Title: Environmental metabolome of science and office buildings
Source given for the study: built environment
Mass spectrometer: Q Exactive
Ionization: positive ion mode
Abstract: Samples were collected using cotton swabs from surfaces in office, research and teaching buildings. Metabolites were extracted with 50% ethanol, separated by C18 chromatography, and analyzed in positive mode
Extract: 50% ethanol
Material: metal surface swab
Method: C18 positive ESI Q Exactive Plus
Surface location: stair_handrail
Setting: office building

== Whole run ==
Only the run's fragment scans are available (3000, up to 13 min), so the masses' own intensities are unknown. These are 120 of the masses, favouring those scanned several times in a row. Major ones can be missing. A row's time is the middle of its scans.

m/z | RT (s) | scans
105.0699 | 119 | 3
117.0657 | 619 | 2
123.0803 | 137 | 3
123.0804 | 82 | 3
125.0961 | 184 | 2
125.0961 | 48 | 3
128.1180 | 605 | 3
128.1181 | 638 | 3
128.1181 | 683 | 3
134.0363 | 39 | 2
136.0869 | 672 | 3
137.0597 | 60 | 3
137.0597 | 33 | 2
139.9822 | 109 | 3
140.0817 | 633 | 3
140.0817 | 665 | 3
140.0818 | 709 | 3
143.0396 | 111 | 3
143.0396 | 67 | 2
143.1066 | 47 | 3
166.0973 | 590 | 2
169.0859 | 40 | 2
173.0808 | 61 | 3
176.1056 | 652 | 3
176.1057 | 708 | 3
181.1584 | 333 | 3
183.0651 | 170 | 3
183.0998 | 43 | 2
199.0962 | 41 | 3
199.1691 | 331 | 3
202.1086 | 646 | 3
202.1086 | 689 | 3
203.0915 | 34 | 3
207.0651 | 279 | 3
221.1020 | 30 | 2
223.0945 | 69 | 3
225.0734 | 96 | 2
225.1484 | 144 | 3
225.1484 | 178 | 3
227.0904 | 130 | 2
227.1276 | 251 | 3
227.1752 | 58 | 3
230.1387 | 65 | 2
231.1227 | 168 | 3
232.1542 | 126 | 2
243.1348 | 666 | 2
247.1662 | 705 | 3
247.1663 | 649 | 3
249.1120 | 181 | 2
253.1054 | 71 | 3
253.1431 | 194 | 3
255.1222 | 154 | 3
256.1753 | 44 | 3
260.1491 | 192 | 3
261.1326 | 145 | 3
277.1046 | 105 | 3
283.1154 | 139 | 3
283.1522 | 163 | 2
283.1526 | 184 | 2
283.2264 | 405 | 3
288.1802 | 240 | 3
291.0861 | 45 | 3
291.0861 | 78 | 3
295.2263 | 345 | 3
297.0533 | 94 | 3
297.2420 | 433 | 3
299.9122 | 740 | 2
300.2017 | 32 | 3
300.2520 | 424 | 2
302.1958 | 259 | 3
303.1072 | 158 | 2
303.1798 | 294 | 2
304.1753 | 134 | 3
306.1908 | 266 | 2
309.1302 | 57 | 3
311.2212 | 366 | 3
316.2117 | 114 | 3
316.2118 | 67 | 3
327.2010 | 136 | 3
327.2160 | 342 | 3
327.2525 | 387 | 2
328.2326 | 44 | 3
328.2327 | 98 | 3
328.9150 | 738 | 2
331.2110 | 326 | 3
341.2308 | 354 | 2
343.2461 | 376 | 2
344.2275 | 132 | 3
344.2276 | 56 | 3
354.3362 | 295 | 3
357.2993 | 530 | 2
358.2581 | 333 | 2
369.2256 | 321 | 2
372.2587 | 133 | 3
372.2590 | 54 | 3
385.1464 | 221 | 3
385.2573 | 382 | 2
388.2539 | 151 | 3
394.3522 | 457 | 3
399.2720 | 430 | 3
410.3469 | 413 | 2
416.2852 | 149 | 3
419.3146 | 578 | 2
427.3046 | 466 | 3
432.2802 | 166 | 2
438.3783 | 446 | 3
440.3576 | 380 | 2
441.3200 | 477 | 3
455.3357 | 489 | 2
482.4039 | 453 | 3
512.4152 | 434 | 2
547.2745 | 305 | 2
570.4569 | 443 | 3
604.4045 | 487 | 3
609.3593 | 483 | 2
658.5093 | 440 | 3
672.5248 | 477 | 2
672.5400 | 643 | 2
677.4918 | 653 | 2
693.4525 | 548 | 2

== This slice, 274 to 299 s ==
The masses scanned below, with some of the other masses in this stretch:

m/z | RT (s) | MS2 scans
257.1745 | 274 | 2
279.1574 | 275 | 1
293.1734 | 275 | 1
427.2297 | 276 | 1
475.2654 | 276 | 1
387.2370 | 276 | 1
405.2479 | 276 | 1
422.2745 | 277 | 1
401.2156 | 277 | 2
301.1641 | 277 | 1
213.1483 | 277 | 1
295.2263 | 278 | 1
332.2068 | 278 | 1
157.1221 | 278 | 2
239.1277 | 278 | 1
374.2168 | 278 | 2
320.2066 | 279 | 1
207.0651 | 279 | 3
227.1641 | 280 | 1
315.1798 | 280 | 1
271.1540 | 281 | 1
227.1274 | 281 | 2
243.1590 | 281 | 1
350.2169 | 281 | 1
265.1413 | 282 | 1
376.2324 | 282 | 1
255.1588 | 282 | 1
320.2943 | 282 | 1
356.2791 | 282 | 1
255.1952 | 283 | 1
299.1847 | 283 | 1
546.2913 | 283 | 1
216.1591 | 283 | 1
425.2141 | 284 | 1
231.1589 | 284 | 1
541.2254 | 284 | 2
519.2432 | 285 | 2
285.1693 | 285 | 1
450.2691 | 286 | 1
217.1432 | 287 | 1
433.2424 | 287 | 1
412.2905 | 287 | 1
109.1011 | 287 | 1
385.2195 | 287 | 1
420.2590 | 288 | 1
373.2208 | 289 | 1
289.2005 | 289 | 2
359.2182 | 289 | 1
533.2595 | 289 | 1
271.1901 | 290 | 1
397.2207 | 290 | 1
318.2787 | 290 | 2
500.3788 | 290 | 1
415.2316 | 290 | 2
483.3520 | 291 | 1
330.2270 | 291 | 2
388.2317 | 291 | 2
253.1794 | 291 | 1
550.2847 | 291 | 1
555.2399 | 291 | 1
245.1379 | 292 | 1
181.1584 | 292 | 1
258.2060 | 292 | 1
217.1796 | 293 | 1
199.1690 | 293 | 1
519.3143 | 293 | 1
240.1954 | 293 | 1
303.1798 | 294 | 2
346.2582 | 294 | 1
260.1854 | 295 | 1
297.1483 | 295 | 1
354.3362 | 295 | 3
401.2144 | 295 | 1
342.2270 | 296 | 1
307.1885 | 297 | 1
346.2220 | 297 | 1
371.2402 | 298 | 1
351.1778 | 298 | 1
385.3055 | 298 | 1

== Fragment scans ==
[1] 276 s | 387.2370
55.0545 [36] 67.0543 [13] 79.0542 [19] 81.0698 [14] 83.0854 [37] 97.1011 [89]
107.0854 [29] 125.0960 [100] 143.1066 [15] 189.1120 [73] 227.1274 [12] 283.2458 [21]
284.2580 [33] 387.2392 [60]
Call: Composition C20H35O7+; not identified further. (p = 1.00).
Fragment ions:
- 55.0545: C4H7+
- 67.0543: C5H7+
- 79.0542: C6H7+
- 81.0698: C6H9+
- 83.0854: C6H11+
- 97.1011: C7H13+
- 107.0854: C8H11+
- 125.0960: C8H13O+
- 143.1066: C8H15O2+
- 189.1120: C9H17O4+
- 227.1274: C12H19O4+
- 387.2392: C20H35O7+ precursor

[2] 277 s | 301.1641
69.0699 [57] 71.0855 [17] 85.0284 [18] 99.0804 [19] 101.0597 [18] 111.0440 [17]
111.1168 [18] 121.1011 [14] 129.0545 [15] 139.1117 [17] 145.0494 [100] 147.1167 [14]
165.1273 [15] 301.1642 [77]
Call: Ion formula probably C15H25O6+. Another ion of the same compound would help confirm this. (p = 0.88).
Fragment ions:
- 69.0699: C5H9+
- 71.0855: C5H11+
- 85.0284: C4H5O2+
- 99.0804: C6H11O+
- 101.0597: C5H9O2+
- 111.0440: C6H7O2+
- 111.1168: C8H15+
- 121.1011: C9H13+
- 129.0545: C6H9O3+
- 139.1117: C9H15O+
- 145.0494: C6H9O4+
- 147.1167: C11H15+
- 165.1273: C11H17O+
- 301.1642: C15H25O6+ precursor

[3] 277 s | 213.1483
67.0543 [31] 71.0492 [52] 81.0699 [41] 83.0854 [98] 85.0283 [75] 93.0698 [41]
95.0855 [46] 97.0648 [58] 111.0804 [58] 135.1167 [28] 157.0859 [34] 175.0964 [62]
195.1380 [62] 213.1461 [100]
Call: Composition C12H21O3+; not identified further. (p = 1.00).
Fragment ions:
- 67.0543: C5H7+
- 71.0492: C4H7O+
- 81.0699: C6H9+
- 83.0854: C6H11+
- 85.0283: C4H5O2+
- 93.0698: C7H9+
- 95.0855: C7H11+
- 97.0648: C6H9O+
- 111.0804: C7H11O+
- 135.1167: C10H15+ (C2H6O3 lost)
- 157.0859: C8H13O3+ (C4H8 lost)
- 195.1380: C12H19O2+ (H2O lost)
- 213.1461: C12H21O3+ precursor

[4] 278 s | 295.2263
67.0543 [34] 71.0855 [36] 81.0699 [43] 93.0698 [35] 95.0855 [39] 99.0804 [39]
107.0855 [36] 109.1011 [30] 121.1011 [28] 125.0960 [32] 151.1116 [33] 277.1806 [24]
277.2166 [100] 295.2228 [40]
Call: Composition C18H31O3+; not identified further. (p = 1.00).
Fragment ions:
- 67.0543: C5H7+
- 71.0855: C5H11+
- 81.0699: C6H9+
- 93.0698: C7H9+
- 95.0855: C7H11+
- 99.0804: C6H11O+
- 107.0855: C8H11+
- 109.1011: C8H13+
- 121.1011: C9H13+
- 125.0960: C8H13O+
- 151.1116: C10H15O+
- 277.2166: C18H29O2+ (H2O lost)

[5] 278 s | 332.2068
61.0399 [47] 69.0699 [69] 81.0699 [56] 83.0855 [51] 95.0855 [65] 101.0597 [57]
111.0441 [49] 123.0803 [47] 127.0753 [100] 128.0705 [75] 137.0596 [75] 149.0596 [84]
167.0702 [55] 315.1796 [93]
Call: Ion formula probably C16H30NO6+. (p = 0.57).
Fragment ions:
- 69.0699: C5H9+
- 81.0699: C6H9+
- 83.0855: C6H11+
- 95.0855: C7H11+
- 101.0597: C5H9O2+
- 111.0441: C6H7O2+
- 123.0803: C8H11O+
- 127.0753: C7H11O2+
- 128.0705: C6H10NO2+
- 137.0596: C8H9O2+
- 149.0596: C9H9O2+
- 167.0702: C9H11O3+
- 315.1796: C16H27O6+ (NH3 lost)

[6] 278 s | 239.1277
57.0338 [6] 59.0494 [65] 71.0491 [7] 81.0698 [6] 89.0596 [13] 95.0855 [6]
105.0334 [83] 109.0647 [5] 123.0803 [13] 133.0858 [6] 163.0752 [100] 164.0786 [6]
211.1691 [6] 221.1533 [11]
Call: Composition C13H19O4+; not identified further. (p = 1.00). Class: Benzene and substituted derivatives.
Fragment ions:
- 57.0338: C3H5O+
- 59.0494: C3H7O+
- 71.0491: C4H7O+
- 81.0698: C6H9+
- 89.0596: C4H9O2+
- 95.0855: C7H11+
- 105.0334: C7H5O+
- 109.0647: C7H9O+
- 123.0803: C8H11O+
- 133.0858: C6H13O3+
- 163.0752: C10H11O2+ (C3H8O2 lost)

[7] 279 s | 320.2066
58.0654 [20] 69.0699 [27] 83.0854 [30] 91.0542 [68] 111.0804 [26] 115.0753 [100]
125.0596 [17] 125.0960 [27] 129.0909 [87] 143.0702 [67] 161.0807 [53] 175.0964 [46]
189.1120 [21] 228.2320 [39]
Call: Composition C15H30NO6+; not identified further. (p = 0.98).
Fragment ions:
- 69.0699: C5H9+
- 83.0854: C6H11+
- 91.0542: C7H7+
- 111.0804: C7H11O+
- 115.0753: C6H11O2+
- 125.0596: C7H9O2+
- 125.0960: C8H13O+
- 129.0909: C7H13O2+
- 143.0702: C7H11O3+
- 161.0807: C7H13O4+
- 175.0964: C8H15O4+
- 189.1120: C9H17O4+

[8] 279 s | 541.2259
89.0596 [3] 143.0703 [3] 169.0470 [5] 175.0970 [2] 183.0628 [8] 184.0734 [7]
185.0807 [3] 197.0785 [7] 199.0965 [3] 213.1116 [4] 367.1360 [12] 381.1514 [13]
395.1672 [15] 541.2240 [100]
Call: Neutral losses: C6H10O4 to 395.1672. Low-mass fragments fit 143.0703 C7H11O3+, 89.0596 C4H9O2+. Tentative formulas, best first: C24H38NaO12+ 0.21.

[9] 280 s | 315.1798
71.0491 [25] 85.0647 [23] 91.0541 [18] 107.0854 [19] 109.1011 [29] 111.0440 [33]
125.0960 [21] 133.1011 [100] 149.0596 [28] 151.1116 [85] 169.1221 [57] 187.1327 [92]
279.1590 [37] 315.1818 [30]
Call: Ion formula probably C16H27O6+. (p = 0.77).
Fragment ions:
- 71.0491: C4H7O+
- 85.0647: C5H9O+
- 91.0541: C7H7+
- 107.0854: C8H11+
- 109.1011: C8H13+
- 111.0440: C6H7O2+
- 125.0960: C8H13O+
- 133.1011: C10H13+
- 149.0596: C9H9O2+
- 151.1116: C10H15O+
- 169.1221: C10H17O2+
- 187.1327: C10H19O3+
- 279.1590: C16H23O4+ (2 H2O lost)
- 315.1818: C16H27O6+ precursor

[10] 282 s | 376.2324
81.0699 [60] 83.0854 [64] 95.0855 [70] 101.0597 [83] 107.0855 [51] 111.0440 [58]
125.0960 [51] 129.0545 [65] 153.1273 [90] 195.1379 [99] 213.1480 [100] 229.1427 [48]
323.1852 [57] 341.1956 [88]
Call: Ion formula probably C18H34NO7+. (p = 0.76).
Fragment ions:
- 81.0699: C6H9+
- 83.0854: C6H11+
- 95.0855: C7H11+
- 101.0597: C5H9O2+
- 107.0855: C8H11+
- 111.0440: C6H7O2+
- 125.0960: C8H13O+
- 129.0545: C6H9O3+
- 153.1273: C10H17O+
- 195.1379: C12H19O2+
- 213.1480: C12H21O3+
- 229.1427: C12H21O4+
- 323.1852: C18H27O5+ (2 H2O + NH3 lost)
- 341.1956: C18H29O6+ (H2O + NH3 lost)

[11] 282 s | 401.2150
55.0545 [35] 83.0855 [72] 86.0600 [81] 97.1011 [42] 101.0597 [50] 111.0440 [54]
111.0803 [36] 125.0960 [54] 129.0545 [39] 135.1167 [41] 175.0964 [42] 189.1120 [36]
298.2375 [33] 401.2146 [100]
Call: Low-mass fragments fit 135.1167 C10H15+, 129.0545 C6H9O3+, 125.0960 C8H13O+, 111.0803 C7H11O+, 111.0440 C6H7O2+, 101.0597 C5H9O2+, 97.1011 C7H13+, 86.0600 C4H8NO+, 83.0855 C6H11+, 55.0545 C4H7+.

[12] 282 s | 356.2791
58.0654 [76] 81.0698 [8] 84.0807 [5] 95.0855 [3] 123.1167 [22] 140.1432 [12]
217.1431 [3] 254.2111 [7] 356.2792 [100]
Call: Composition C20H38NO4+; not identified further. (p = 1.00).
Fragment ions:
- 58.0654: C3H8N+
- 81.0698: C6H9+
- 84.0807: C5H10N+
- 95.0855: C7H11+
- 123.1167: C9H15+
- 140.1432: C9H18N+
- 254.2111: C15H28NO2+
- 356.2792: C20H38NO4+ precursor

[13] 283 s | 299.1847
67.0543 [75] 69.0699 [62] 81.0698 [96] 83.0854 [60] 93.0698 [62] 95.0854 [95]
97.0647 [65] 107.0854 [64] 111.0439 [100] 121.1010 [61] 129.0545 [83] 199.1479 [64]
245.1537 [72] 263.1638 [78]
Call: Composition C16H27O5+; not identified further. (p = 0.92).
Fragment ions:
- 67.0543: C5H7+
- 69.0699: C5H9+
- 81.0698: C6H9+
- 83.0854: C6H11+
- 93.0698: C7H9+
- 95.0854: C7H11+
- 97.0647: C6H9O+
- 107.0854: C8H11+
- 111.0439: C6H7O2+
- 121.1010: C9H13+
- 129.0545: C6H9O3+
- 199.1479: C15H19+
- 245.1537: C16H21O2+ (3 H2O lost)
- 263.1638: C16H23O3+ (2 H2O lost)

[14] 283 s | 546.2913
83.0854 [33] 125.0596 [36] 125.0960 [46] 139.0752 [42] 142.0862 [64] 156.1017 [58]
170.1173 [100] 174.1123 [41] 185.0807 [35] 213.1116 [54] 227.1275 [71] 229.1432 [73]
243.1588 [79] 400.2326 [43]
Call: Ion formula probably C26H44NO11+. (p = 0.75).
Fragment ions:
- 83.0854: C6H11+
- 125.0596: C7H9O2+
- 125.0960: C8H13O+
- 139.0752: C8H11O2+
- 142.0862: C7H12NO2+
- 156.1017: C8H14NO2+
- 170.1173: C9H16NO2+
- 174.1123: C8H16NO3+
- 185.0807: C9H13O4+
- 213.1116: C11H17O4+
- 227.1275: C12H19O4+
- 229.1432: C12H21O4+
- 243.1588: C13H23O4+
- 400.2326: C20H34NO7+

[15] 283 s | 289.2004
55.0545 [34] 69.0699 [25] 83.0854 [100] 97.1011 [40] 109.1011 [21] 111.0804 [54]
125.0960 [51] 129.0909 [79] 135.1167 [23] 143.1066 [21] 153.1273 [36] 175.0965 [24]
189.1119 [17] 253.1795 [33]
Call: C15H29O5+; most likely C15H28O5 as [M+H]+. No structure assigned. A better scan would help confirm this. (p = 0.80).
Fragment ions:
- 55.0545: C4H7+
- 69.0699: C5H9+
- 83.0854: C6H11+
- 97.1011: C7H13+
- 109.1011: C8H13+
- 111.0804: C7H11O+
- 125.0960: C8H13O+
- 129.0909: C7H13O2+
- 135.1167: C10H15+
- 143.1066: C8H15O2+
- 153.1273: C10H17O+
- 175.0965: C8H15O4+
- 189.1119: C9H17O4+
- 253.1795: C15H25O3+ (2 H2O lost)
Candidates for C15H28O5 [M+H]+, with the chance of each:
- 6-(9-hydroxynonoxy)-6-oxohexanoic acid, O=C(O)CCCCC(=O)OCCCCCCCCCO (27%)
- other (73%)

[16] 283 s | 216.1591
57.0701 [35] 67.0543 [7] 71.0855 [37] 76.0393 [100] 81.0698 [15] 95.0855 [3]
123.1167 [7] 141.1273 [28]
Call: C11H22NO3+; most likely C11H21NO3 as [M+H]+. No structure assigned. (p = 0.98). Class: Carboxylic acids and derivatives.
Fragment ions:
- 57.0701: C4H9+
- 67.0543: C5H7+
- 71.0855: C5H11+
- 76.0393: C2H6NO2+
- 81.0698: C6H9+
- 123.1167: C9H15+ (C2H7NO3 lost)
- 141.1273: C9H17O+ (C2H5NO2 lost)
Candidates for C11H21NO3 [M+H]+, with the chance of each:
- N-Nonanoylglycine, CCCCCCCCC(=O)NCC(=O)O (25%)
- other (75%)

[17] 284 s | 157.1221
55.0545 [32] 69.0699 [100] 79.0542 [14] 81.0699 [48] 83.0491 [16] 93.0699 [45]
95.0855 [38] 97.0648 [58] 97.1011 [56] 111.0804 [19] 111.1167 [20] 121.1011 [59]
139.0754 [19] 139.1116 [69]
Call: Composition C9H17O2+; not identified further. (p = 1.00). Class: Lactones.
Fragment ions:
- 55.0545: C4H7+
- 69.0699: C5H9+ (C4H8O2 lost)
- 79.0542: C6H7+
- 81.0699: C6H9+ (C3H8O2 lost)
- 83.0491: C5H7O+ (C4H10O lost)
- 93.0699: C7H9+
- 95.0855: C7H11+ (C2H6O2 lost)
- 97.0648: C6H9O+ (C3H8O lost)
- 97.1011: C7H13+ (C2H4O2 lost)
- 111.0804: C7H11O+ (C2H6O lost)
- 111.1167: C8H15+ (CH2O2 lost)
- 121.1011: C9H13+ (2 H2O lost)
- 139.1116: C9H15O+ (H2O lost)

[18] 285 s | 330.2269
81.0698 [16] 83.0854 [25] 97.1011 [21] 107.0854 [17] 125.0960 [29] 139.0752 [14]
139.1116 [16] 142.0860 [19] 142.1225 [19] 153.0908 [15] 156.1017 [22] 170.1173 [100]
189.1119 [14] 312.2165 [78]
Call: Composition C17H32NO5+; not identified further. (p = 1.00).
Fragment ions:
- 81.0698: C6H9+
- 83.0854: C6H11+
- 97.1011: C7H13+
- 107.0854: C8H11+
- 125.0960: C8H13O+
- 139.0752: C8H11O2+
- 139.1116: C9H15O+
- 142.0860: C7H12NO2+
- 142.1225: C8H16NO+
- 153.0908: C9H13O2+
- 156.1017: C8H14NO2+
- 170.1173: C9H16NO2+
- 189.1119: C9H17O4+
- 312.2165: C17H30NO4+ (H2O lost)

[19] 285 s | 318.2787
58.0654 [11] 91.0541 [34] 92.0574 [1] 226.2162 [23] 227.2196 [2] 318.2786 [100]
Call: Composition C21H36NO+; not identified further. (p = 1.00). Class: Benzene and substituted derivatives.
Fragment ions:
- 58.0654: C3H8N+
- 91.0541: C7H7+
- 226.2162: C14H28NO+ (C7H8 lost)
- 318.2786: C21H36NO+ precursor

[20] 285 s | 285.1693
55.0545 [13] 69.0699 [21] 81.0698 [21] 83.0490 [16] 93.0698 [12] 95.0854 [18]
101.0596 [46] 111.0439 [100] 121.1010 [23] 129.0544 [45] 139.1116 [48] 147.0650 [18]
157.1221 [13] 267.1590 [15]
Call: Composition C15H25O5+; not identified further. (p = 0.99).
Fragment ions:
- 55.0545: C4H7+
- 69.0699: C5H9+
- 81.0698: C6H9+
- 83.0490: C5H7O+
- 93.0698: C7H9+
- 95.0854: C7H11+
- 101.0596: C5H9O2+
- 111.0439: C6H7O2+
- 121.1010: C9H13+
- 129.0544: C6H9O3+
- 139.1116: C9H15O+
- 147.0650: C6H11O4+
- 157.1221: C9H17O2+
- 267.1590: C15H23O4+ (H2O lost)

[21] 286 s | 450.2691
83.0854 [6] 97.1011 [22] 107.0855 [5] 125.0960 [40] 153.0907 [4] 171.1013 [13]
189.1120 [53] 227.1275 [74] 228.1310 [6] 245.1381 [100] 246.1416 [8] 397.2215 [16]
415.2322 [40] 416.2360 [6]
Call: Ion formula probably C21H40NO9+.
Fragment ions:
- 83.0854: C6H11+
- 97.1011: C7H13+
- 107.0855: C8H11+
- 125.0960: C8H13O+
- 153.0907: C9H13O2+
- 171.1013: C9H15O3+
- 189.1120: C9H17O4+
- 227.1275: C12H19O4+
- 245.1381: C12H21O5+
- 397.2215: C21H33O7+ (2 H2O + NH3 lost)
- 415.2322: C21H35O8+ (H2O + NH3 lost)

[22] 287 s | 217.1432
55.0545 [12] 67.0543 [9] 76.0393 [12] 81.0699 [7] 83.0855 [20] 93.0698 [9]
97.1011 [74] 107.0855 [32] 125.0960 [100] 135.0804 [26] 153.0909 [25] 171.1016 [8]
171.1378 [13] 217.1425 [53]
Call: Composition C11H21O4+; not identified further. (p = 1.00).
Fragment ions:
- 55.0545: C4H7+
- 67.0543: C5H7+
- 81.0699: C6H9+
- 83.0855: C6H11+
- 93.0698: C7H9+
- 97.1011: C7H13+
- 107.0855: C8H11+
- 125.0960: C8H13O+ (C3H8O3 lost)
- 135.0804: C9H11O+
- 153.0909: C9H13O2+
- 171.1016: C9H15O3+ (C2H6O lost)
- 171.1378: C10H19O2+ (CH2O2 lost)
- 217.1425: C11H21O4+ precursor

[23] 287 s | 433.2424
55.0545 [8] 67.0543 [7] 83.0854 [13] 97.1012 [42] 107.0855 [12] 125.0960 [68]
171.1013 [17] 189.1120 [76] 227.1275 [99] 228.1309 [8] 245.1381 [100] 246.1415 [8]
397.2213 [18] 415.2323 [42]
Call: Ion formula probably C21H37O9+.
Fragment ions:
- 55.0545: C4H7+
- 67.0543: C5H7+
- 83.0854: C6H11+
- 97.1012: C7H13+
- 107.0855: C8H11+
- 125.0960: C8H13O+
- 171.1013: C9H15O3+
- 189.1120: C9H17O4+
- 227.1275: C12H19O4+
- 245.1381: C12H21O5+
- 397.2213: C21H33O7+ (2 H2O lost)
- 415.2323: C21H35O8+ (H2O lost)

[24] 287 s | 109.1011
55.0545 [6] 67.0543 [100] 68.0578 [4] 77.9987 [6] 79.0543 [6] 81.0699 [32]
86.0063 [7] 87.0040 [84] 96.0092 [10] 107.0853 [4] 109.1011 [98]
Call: Composition C8H13+; not identified further. (p = 1.00).
Fragment ions:
- 55.0545: C4H7+ (C4H6 lost)
- 67.0543: C5H7+ (C3H6 lost)
- 79.0543: C6H7+ (C2H6 lost)
- 81.0699: C6H9+ (C2H4 lost)
- 109.1011: C8H13+ precursor

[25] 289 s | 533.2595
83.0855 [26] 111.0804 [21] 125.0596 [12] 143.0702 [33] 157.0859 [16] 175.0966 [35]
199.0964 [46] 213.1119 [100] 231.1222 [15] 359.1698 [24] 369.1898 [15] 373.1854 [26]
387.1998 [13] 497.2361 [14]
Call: Ion formula probably C25H41O12+. (p = 0.55).
Fragment ions:
- 83.0855: C6H11+
- 111.0804: C7H11O+
- 125.0596: C7H9O2+
- 143.0702: C7H11O3+
- 157.0859: C8H13O3+
- 175.0966: C8H15O4+
- 199.0964: C10H15O4+
- 213.1119: C11H17O4+
- 231.1222: C11H19O5+
- 359.1698: C17H27O8+
- 369.1898: C19H29O7+
- 373.1854: C18H29O8+
- 387.1998: C19H31O8+
- 497.2361: C25H37O10+ (2 H2O lost)

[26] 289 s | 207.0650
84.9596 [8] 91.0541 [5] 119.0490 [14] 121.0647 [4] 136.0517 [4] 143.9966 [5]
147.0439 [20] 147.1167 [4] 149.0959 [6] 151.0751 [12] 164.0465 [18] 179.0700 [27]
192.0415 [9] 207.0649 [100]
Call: Composition C11H11O4+; not identified further. (p = 1.00).
Fragment ions:
- 91.0541: C7H7+
- 119.0490: C8H7O+ (C3H4O3 lost)
- 121.0647: C8H9O+ (C3H2O3 lost)
- 136.0517: C8H8O2+•
- 147.0439: C9H7O2+ (C2H4O2 lost)
- 151.0751: C9H11O2+ (C2O2 lost)
- 164.0465: C9H8O3+•
- 179.0700: C10H11O3+ (CO lost)
- 192.0415: C10H8O4+•
- 207.0649: C11H11O4+ precursor

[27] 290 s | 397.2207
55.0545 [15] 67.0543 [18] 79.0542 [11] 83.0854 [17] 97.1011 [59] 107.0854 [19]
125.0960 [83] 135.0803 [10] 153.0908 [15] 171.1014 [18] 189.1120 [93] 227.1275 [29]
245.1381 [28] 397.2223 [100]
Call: Ion formula probably C21H33O7+. Another ion of the same compound would help confirm this. (p = 0.64).
Fragment ions:
- 55.0545: C4H7+
- 67.0543: C5H7+
- 79.0542: C6H7+
- 83.0854: C6H11+
- 97.1011: C7H13+
- 107.0854: C8H11+
- 125.0960: C8H13O+
- 135.0803: C9H11O+
- 153.0908: C9H13O2+
- 171.1014: C9H15O3+
- 189.1120: C9H17O4+
- 227.1275: C12H19O4+
- 245.1381: C12H21O5+
- 397.2223: C21H33O7+ precursor

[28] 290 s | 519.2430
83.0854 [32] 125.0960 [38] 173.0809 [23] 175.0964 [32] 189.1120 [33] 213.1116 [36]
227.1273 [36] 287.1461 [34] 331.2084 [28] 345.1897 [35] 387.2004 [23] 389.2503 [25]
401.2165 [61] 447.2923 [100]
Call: Ion formula probably C24H39O12+. (p = 0.62).
Fragment ions:
- 83.0854: C6H11+
- 125.0960: C8H13O+
- 173.0809: C8H13O4+
- 175.0964: C8H15O4+
- 189.1120: C9H17O4+
- 213.1116: C11H17O4+
- 227.1273: C12H19O4+
- 345.1897: C17H29O7+
- 387.2004: C19H31O8+
- 401.2165: C20H33O8+

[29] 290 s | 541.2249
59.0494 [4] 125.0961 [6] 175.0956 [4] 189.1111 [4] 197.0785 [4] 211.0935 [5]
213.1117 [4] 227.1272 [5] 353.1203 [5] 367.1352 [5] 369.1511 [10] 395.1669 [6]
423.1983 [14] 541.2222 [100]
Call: Ion formula probably C24H38NaO12+. (p = 0.57).
Fragment ions:
- 59.0494: C3H7O+
- 125.0961: C8H13O+
- 175.0956: C8H15O4+
- 189.1111: C9H17O4+
- 197.0785: C8H14NaO4+
- 211.0935: C9H16NaO4+
- 213.1117: C11H17O4+
- 227.1272: C12H19O4+
- 353.1203: C15H22NaO8+
- 367.1352: C16H24NaO8+
- 369.1511: C16H26NaO8+
- 395.1669: C18H28NaO8+
- 423.1983: C20H32NaO8+
- 541.2222: C24H38NaO12+ precursor

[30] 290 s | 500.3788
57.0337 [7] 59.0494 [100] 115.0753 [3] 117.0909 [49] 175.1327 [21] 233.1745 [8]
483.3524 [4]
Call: Likely PPG (8), CC(O)COC(C)COC(C)COC(C)COC(C)COC(C)COC(C)COC(C)CO (C24H50O9, [M+NH4]+). (p = 0.72). Class: Organooxygen compounds.
Fragment ions:
- 57.0337: C3H5O+
- 59.0494: C3H7O+
- 117.0909: C6H13O2+
- 175.1327: C9H19O3+
- 233.1745: C12H25O4+
- 483.3524: C24H51O9+ (NH3 lost)
Candidates for C24H50O9 [M+NH4]+, with the chance of each:
- PPG (8), CC(O)COC(C)COC(C)COC(C)COC(C)COC(C)COC(C)COC(C)CO (72%)
- CC(O)COC(C)COC(C)COC(C)COCC(C)OCC(C)OCC(C)OCC(C)O (6%)
- other (22%)

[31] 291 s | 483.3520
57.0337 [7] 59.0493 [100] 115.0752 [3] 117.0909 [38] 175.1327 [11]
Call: Appears at about the same time as scan 30, and together they fit one molecule, C24H50O9, as [M+NH4]+ there and [M+H]+ here. PPG (8), C24H50O9, [M+H]+, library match (level 2). SMILES CC(O)COC(C)COC(C)COC(C)COC(C)COC(C)COC(C)COC(C)CO No standard was run, so an isomer is possible.
Fragment ions:
- 57.0337: C3H5O+
- 59.0493: C3H7O+
- 115.0752: C6H11O2+
- 117.0909: C6H13O2+
- 175.1327: C9H19O3+

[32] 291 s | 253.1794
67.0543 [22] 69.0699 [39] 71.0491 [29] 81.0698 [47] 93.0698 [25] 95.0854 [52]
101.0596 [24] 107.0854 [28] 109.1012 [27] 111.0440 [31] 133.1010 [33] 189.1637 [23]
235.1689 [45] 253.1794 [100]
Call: Comes out with scan 15, and together they fit one molecule, C15H28O5, as [M+H]+ there and [M+H-2H2O]+ here. The ion is then C15H25O3+.
Fragment ions:
- 67.0543: C5H7+
- 69.0699: C5H9+
- 71.0491: C4H7O+
- 81.0698: C6H9+
- 93.0698: C7H9+
- 95.0854: C7H11+
- 101.0596: C5H9O2+
- 107.0854: C8H11+
- 109.1012: C8H13+
- 111.0440: C6H7O2+
- 133.1010: C10H13+
- 189.1637: C14H21+ (CH2O2 + H2O lost)
- 235.1689: C15H23O2+ (H2O lost)
- 253.1794: C15H25O3+ precursor

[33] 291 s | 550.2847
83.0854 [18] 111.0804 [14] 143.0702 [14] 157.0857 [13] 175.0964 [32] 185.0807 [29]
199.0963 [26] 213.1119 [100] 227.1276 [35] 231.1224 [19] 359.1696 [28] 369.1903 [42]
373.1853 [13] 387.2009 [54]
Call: Tentative formulas, best first: C25H44NO12+ 0.83. If right, neutral C25H40O12, [M+NH4]+. Under C25H44NO12+: fragment formulas: 387.2009 C19H31O8+, 373.1853 C18H29O8+, 369.1903 C19H29O7+, 359.1696 C17H27O8+, 231.1224 C11H19O5+, 227.1276 C12H19O4+, 213.1119 C11H17O4+, 199.0963 C10H15O4+, 185.0807 C9H13O4+, 175.0964 C8H15O4+, 157.0857 C8H13O3+, 143.0702 C7H11O3+, 111.0804 C7H11O+, 83.0854 C6H11+.

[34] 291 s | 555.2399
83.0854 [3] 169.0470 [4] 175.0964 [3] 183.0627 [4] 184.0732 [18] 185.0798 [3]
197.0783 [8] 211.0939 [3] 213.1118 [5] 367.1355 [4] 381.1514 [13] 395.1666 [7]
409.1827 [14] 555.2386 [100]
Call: Neutral losses: C6H10O4 to 409.1827. Low-mass fragments fit 83.0854 C6H11+. Tentative formulas, best first: C25H40NaO12+ 0.12.

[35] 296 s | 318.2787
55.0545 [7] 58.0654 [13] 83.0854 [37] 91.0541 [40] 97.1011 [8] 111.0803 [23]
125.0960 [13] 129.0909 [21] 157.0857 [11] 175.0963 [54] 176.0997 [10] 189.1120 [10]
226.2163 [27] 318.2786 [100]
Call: C21H36NO+; most likely C21H36NO as [M]+. No structure assigned. (p = 0.92).
Fragment ions:
- 55.0545: C4H7+
- 58.0654: C3H8N+
- 83.0854: C6H11+
- 91.0541: C7H7+
- 97.1011: C7H13+
- 111.0803: C7H11O+
- 125.0960: C8H13O+
- 226.2163: C14H28NO+ (C7H8 lost)
- 318.2786: C21H36NO+ precursor
Candidates for C21H36NO [M]+, with the chance of each:
- CC(=O)CCCCCCCCCC[N+](C)(C)Cc1ccccc1 (in silico) (22%)
- other (78%)

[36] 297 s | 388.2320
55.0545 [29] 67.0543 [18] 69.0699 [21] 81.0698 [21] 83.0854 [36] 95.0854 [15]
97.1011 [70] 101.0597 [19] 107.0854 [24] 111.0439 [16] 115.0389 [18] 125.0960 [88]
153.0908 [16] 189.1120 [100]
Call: C19H34NO7+; most likely C19H33NO7 as [M+H]+. No structure assigned. A better scan would help confirm this. (p = 0.77).
Fragment ions:
- 55.0545: C4H7+
- 67.0543: C5H7+
- 69.0699: C5H9+
- 81.0698: C6H9+
- 83.0854: C6H11+
- 95.0854: C7H11+
- 97.1011: C7H13+
- 101.0597: C5H9O2+
- 107.0854: C8H11+
- 111.0439: C6H7O2+
- 115.0389: C5H7O3+
- 125.0960: C8H13O+
- 153.0908: C9H13O2+
- 189.1120: C9H17O4+
Candidates for C19H33NO7 [M+H]+, with the chance of each:
- O=C(O)CCCCC(=O)OCCCCCCCCCCC(=O)NCC(=O)O (in silico) (11%)
- other (89%)

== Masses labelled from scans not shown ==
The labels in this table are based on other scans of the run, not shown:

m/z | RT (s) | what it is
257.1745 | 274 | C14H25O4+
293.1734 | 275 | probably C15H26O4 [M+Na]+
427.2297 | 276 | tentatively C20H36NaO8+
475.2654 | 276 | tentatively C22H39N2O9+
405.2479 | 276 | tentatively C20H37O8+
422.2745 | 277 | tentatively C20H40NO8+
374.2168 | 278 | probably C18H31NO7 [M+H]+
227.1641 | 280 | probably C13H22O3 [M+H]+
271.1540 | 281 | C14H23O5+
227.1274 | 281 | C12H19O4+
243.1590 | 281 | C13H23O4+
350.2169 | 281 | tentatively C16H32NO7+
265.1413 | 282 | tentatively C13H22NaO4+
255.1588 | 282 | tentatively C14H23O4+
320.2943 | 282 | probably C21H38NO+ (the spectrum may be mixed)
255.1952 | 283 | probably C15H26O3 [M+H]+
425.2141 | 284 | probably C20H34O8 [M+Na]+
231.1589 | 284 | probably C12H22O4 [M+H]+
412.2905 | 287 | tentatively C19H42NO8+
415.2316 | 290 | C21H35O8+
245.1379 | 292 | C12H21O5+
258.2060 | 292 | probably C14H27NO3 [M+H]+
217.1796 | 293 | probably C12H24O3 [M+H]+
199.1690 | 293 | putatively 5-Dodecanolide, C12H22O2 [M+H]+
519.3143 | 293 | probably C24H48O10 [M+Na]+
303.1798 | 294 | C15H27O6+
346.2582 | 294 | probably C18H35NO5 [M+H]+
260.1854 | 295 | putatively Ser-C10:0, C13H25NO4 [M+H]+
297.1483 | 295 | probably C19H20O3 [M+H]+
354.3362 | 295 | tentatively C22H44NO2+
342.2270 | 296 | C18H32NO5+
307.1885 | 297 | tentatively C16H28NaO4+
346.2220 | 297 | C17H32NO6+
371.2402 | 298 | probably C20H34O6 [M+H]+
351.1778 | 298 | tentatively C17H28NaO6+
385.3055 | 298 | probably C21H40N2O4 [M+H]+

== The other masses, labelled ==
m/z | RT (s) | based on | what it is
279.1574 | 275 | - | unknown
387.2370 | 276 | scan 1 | C20H35O7+
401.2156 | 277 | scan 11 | unknown
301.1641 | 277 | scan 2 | tentatively C15H25O6+
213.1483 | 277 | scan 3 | C12H21O3+
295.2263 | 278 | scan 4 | C18H31O3+
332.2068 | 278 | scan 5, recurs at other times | tentatively C16H30NO6+ (perhaps background, or a peak's tail)
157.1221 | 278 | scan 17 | C9H17O2+
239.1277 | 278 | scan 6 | C13H19O4+
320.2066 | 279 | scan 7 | C15H30NO6+
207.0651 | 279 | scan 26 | C11H11O4+
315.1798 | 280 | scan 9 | tentatively C16H27O6+
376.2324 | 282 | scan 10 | tentatively C18H34NO7+
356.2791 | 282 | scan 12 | C20H38NO4+
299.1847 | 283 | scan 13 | C16H27O5+
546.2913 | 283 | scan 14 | tentatively C26H44NO11+
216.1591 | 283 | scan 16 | probably C11H21NO3 [M+H]+
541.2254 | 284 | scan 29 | tentatively C24H38NaO12+
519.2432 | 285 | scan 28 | tentatively C24H39O12+
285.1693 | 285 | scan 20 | C15H25O5+
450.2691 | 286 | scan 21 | tentatively C21H40NO9+
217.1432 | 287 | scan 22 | C11H21O4+
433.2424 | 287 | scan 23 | tentatively C21H37O9+
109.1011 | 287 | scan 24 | C8H13+
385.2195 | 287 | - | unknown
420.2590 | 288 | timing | probably [M+NH4]+ of the molecule that gives 425.2141 (C20H34O8)
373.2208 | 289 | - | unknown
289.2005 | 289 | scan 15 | probably C15H28O5 [M+H]+
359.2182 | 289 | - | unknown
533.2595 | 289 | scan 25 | tentatively C25H41O12+
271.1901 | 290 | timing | probably [M+H-H2O]+ of the molecule that gives 289.2005 (C15H28O5)
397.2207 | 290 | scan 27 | tentatively C21H33O7+
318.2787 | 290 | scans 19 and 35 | probably C21H36NO [M]+
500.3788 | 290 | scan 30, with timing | probably [M+NH4]+ of the molecule that gives 483.3520 (putatively PPG (8)), usually a lab contaminant
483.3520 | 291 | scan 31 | putatively PPG (8), C24H50O9 [M+H]+, usually a lab contaminant
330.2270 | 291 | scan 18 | C17H32NO5+
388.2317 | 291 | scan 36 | probably C19H33NO7 [M+H]+
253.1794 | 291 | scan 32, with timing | probably [M+H-2H2O]+ of the molecule that gives 289.2005 (C15H28O5)
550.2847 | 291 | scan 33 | unknown
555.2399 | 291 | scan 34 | unknown
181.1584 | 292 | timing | probably [M+H-H2O]+ of the molecule that gives 199.1690 (putatively 5-Dodecanolide)
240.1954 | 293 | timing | probably [M+H-H2O]+ of the molecule that gives 258.2060 (C14H27NO3)
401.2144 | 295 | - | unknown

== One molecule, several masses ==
- At 284 s, 2 masses probably come from one molecule, C20H34O8: 425.2141 [M+Na]+ and 420.2590 [M+NH4]+.
- At 289 s, 3 masses probably come from one molecule, C15H28O5: 289.2005 [M+H]+, 271.1901 [M+H-H2O]+ and 253.1794 [M+H-2H2O]+.
- At 291 s, 2 masses probably come from one molecule, putatively PPG (8) (C24H50O9), usually a lab contaminant: 483.3520 [M+H]+ and 500.3788 [M+NH4]+.
- At 292 s, 2 masses probably come from one molecule, C14H27NO3: 258.2060 [M+H]+ and 240.1954 [M+H-H2O]+.
- At 293 s, 2 masses probably come from one molecule, putatively 5-Dodecanolide (C12H22O2): 199.1690 [M+H]+ and 181.1584 [M+H-H2O]+.